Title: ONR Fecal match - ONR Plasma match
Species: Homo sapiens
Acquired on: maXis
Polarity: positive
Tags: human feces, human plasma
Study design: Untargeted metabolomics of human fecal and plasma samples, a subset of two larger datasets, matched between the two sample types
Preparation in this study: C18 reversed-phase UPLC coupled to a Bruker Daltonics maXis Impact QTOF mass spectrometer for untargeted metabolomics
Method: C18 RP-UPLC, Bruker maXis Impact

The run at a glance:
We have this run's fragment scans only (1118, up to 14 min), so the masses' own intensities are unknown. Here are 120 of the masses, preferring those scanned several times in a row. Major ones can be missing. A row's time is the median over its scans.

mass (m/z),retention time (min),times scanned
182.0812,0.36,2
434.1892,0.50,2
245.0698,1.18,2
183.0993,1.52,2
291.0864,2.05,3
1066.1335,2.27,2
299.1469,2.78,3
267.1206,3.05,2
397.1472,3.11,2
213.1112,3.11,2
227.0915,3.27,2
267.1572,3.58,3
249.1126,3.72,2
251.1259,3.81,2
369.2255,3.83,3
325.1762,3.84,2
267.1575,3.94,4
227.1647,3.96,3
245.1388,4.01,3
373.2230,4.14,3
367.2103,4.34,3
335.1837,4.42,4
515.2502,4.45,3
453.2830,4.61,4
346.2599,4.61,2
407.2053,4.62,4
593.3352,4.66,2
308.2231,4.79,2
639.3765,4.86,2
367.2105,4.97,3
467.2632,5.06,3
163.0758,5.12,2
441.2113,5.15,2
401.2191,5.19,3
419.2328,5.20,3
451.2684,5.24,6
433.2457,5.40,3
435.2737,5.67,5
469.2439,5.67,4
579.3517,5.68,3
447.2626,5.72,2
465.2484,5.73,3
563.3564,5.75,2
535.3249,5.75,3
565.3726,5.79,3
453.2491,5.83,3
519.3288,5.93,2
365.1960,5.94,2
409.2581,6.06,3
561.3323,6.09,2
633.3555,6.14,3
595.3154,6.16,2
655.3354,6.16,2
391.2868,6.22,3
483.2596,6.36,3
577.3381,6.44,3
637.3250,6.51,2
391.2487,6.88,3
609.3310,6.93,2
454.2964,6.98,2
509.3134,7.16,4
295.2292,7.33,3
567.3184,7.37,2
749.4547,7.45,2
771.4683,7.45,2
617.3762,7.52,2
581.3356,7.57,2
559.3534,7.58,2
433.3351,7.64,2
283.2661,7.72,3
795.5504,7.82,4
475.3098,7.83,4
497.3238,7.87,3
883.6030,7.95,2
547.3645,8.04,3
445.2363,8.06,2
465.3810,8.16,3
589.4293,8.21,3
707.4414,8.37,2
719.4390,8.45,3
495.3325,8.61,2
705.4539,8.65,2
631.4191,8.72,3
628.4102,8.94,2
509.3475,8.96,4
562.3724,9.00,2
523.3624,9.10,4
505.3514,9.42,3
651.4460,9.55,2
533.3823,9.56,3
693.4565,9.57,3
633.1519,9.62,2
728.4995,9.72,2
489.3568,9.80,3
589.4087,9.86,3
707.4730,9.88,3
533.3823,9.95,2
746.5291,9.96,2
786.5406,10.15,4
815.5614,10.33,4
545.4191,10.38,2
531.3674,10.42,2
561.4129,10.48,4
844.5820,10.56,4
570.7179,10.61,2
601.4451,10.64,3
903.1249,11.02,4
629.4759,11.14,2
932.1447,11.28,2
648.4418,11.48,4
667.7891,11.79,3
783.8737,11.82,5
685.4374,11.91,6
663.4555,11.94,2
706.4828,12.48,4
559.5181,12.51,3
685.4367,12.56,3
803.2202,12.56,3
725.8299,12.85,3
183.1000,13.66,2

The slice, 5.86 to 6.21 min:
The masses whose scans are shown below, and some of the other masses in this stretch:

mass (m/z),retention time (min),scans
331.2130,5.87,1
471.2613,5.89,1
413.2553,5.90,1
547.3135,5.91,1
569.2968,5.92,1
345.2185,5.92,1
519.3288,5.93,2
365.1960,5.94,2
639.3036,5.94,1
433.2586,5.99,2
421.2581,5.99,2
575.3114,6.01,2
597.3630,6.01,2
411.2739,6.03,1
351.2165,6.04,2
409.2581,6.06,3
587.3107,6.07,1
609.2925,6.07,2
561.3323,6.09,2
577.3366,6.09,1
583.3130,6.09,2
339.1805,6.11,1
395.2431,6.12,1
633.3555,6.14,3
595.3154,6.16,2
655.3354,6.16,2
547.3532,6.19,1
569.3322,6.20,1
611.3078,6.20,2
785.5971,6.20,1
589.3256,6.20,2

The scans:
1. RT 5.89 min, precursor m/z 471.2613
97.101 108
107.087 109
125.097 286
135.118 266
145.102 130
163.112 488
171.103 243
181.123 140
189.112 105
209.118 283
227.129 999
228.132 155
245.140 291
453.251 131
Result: C24H39O9+; most likely C24H38O9 as [M+H]+. No structure assigned.

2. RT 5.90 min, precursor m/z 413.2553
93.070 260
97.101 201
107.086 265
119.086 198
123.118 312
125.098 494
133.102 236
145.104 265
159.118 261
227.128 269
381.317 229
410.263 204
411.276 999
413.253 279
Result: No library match. No confident formula. Fragments with one fitting formula: 159.118 C12H15+, 133.102 C10H13+, 123.118 C9H15+, 107.086 C8H11+, 97.101 C7H13+.

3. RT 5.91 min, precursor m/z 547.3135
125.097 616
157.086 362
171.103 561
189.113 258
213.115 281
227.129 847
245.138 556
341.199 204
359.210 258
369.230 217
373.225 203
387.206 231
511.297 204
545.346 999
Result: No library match. No confident formula.

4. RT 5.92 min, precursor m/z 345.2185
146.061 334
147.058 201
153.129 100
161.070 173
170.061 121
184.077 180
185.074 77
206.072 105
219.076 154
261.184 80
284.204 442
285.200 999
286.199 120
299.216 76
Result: C20H29N2O3+; most likely C20H28N2O3 as [M+H]+. No structure assigned.

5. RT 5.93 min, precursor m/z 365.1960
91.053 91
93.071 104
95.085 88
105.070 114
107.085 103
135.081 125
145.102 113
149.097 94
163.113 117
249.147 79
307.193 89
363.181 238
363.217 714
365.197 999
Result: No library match. No confident formula. Fragments with one fitting formula: 145.102 C11H13+, 93.071 C7H9+.

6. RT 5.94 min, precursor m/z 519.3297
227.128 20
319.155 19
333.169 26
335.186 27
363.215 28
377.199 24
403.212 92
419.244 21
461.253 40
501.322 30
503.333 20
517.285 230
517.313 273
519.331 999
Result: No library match. No confident formula.

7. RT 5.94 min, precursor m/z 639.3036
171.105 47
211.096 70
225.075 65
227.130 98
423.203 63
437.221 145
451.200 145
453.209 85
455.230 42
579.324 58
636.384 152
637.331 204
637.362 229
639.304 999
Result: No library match. No confident formula.

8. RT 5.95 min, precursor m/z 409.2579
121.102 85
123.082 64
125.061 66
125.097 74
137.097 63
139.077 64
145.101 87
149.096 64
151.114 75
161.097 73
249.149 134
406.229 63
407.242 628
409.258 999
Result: Tentative composition C23H37O6+. This spectrum alone may not be enough to confirm it.

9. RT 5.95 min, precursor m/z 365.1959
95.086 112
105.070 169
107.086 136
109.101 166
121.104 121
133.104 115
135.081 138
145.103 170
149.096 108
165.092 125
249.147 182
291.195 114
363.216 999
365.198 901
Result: Tentative composition C20H29O6+. This spectrum alone may not be enough to confirm it.

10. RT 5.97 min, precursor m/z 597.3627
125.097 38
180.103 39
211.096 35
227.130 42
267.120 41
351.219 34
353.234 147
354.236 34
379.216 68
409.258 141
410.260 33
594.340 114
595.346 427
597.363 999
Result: Tentative composition C33H49N4O6+. This scan alone may not settle the call.

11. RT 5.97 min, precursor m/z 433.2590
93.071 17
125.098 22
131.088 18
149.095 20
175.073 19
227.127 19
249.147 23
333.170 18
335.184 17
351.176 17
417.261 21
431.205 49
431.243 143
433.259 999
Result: Tentative composition C23H38NaO6+. This scan alone may not settle the call.

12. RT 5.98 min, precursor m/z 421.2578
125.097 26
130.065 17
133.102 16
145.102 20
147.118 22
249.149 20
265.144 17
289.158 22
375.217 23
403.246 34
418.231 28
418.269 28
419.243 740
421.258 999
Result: C22H38NaO6+; most likely C22H38O6 as [M+Na]+. No structure assigned.

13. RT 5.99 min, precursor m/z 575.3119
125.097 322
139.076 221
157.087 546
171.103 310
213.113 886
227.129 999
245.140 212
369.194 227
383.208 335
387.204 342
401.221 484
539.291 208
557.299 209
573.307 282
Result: Tentative composition C28H47O12+.

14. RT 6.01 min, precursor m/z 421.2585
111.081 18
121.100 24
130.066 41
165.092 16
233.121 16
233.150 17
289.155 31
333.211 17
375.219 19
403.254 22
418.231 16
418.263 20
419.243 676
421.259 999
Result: C22H38NaO6+; most likely C22H38O6 as [M+Na]+. No structure assigned.

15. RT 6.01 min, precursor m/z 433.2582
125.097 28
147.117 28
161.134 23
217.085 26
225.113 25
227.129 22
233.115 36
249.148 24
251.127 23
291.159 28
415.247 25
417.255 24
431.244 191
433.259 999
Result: Tentative composition C23H38NaO6+. This scan alone may not settle the call.

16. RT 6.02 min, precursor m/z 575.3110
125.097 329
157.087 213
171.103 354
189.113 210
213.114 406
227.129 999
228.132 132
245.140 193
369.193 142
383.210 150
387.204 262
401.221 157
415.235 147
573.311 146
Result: Tentative composition C28H47O12+.

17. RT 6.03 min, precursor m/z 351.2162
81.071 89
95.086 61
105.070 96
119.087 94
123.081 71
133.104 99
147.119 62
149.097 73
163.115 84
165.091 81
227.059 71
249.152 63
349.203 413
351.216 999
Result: Tentative composition C20H31O5+. Another ion of the same compound would help confirm this.

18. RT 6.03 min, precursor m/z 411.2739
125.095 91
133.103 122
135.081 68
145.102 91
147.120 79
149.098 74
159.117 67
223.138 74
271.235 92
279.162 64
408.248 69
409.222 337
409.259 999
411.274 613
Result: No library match. No confident formula. Fragments with one fitting formula: 149.098 C10H13O+, 145.102 C11H13+, 133.103 C10H13+.

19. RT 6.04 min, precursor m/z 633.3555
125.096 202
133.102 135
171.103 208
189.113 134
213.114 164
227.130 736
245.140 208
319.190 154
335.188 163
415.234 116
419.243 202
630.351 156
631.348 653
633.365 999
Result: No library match. No confident formula. Fragments with one fitting formula: 133.102 C10H13+.

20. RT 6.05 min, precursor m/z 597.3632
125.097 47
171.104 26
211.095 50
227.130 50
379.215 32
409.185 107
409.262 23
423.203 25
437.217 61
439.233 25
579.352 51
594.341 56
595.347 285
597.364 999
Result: Tentative composition C33H49N4O6+. This scan alone may not settle the call.
Structure candidates for C33H48N4O6 [M+H]+, most likely first:
  Stercobilinogen, CCC1C(=O)NC(Cc2[nH]c(Cc3[nH]c(CC4NC(=O)C(C)C4CC)c(C)c3CCC(=O)O)c(CCC(=O)O)c2C)C1C: 0.38
  something else: 0.62

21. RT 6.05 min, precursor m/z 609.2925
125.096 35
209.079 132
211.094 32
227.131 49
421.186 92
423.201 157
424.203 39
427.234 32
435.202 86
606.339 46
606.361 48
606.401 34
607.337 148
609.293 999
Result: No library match. No confident formula.

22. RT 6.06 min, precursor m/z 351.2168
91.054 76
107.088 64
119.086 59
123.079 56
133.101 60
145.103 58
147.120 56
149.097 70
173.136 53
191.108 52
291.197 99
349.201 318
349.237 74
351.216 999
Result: Tentative composition C20H31O5+.

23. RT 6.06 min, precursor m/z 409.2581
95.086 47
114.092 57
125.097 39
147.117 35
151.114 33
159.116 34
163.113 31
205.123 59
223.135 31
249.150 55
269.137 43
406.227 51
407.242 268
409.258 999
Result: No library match. No confident formula. Fragments with one fitting formula: 151.114 C10H15O+, 95.086 C7H11+.

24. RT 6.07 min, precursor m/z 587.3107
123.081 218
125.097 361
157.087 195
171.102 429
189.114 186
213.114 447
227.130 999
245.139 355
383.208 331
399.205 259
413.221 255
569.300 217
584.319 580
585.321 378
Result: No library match. No confident formula. Mass differences fit H2O to 569.300.

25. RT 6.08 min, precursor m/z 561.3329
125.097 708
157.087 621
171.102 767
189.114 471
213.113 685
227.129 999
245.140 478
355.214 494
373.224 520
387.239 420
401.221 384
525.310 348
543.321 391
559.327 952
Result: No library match. No confident formula. Mass differences fit H2O to 543.321, 2 H2O to 525.310.

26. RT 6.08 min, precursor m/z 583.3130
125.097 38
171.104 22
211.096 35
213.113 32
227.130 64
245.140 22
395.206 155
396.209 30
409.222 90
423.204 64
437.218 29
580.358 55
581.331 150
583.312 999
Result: Tentative composition C28H48NaO11+.

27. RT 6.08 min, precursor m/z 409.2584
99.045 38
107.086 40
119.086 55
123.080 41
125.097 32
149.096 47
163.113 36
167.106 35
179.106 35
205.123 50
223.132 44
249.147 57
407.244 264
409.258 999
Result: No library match. Formula candidates: C18H37N2O8+, score 0.17; C21H38NaO6+, score 0.10. Fragments with one fitting formula: 119.086 C9H11+, 107.086 C8H11+.

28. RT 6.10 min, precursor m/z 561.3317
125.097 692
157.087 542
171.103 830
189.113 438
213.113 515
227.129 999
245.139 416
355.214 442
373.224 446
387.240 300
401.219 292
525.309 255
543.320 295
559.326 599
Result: Tentative composition C28H49O11+.

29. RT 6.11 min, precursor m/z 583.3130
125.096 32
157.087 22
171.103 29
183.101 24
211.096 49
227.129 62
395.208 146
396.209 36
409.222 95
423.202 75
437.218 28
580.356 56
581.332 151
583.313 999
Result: Tentative composition C28H48NaO11+. Another ion of the same compound would help confirm this.

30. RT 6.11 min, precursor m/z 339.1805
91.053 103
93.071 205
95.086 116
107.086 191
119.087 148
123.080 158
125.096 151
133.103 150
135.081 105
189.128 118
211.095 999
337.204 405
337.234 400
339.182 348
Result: Tentative composition C18H27O6+. This spectrum alone may not be enough to confirm it.

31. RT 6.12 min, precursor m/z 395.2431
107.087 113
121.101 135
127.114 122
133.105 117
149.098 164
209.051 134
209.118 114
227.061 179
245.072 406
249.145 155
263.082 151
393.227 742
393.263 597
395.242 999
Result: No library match. No confident formula. Fragments with one fitting formula: 149.098 C10H13O+, 127.114 C8H15O+, 107.087 C8H11+.

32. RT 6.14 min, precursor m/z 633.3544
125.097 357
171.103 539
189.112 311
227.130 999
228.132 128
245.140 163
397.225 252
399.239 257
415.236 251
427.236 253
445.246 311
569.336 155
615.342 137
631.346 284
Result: Tentative composition C31H53O13+.

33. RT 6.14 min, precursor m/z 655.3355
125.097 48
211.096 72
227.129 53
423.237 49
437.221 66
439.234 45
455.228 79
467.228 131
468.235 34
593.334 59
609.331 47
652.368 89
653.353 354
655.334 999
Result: Tentative composition C31H52NaO13+.

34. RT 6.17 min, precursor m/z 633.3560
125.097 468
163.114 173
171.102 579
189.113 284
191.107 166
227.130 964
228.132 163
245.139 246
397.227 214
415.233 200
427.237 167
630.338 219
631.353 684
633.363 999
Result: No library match. No confident formula.

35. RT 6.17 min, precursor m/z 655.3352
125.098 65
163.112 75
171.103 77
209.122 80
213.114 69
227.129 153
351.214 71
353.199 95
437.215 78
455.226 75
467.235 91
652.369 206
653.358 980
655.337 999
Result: Tentative composition C31H52NaO13+.

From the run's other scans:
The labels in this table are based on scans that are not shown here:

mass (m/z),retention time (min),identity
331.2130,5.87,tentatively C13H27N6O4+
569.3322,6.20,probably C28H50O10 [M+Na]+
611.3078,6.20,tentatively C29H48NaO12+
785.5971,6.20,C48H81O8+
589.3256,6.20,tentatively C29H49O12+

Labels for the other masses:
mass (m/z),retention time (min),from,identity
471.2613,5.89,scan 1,probably C24H38O9 [M+H]+
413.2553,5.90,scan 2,unknown
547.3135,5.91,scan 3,unknown
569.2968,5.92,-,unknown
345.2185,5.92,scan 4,probably C20H28N2O3 [M+H]+
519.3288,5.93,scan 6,unknown
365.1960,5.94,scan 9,tentatively C20H29O6+
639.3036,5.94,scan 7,unknown
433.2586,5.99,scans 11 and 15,tentatively C23H38NaO6+
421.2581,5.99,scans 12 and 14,probably C22H38O6 [M+Na]+
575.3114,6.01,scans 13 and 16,tentatively C28H47O12+
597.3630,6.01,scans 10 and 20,tentatively C33H49N4O6+
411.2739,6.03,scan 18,unknown
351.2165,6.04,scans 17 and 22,tentatively C20H31O5+
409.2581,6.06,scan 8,tentatively C23H37O6+
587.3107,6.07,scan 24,unknown
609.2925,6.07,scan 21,unknown
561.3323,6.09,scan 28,tentatively C28H49O11+
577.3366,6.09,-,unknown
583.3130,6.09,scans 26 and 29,tentatively C28H48NaO11+
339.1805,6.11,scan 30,tentatively C18H27O6+
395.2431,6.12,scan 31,unknown
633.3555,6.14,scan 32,tentatively C31H53O13+
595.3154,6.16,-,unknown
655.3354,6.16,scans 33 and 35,tentatively C31H52NaO13+
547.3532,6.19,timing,probably [M+H]+ of the molecule that gives 569.3322 (C28H50O10)

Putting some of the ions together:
- At 6.20 min, 2 masses probably come from one molecule, C28H50O10: 569.3322 [M+Na]+ and 547.3532 [M+H]+.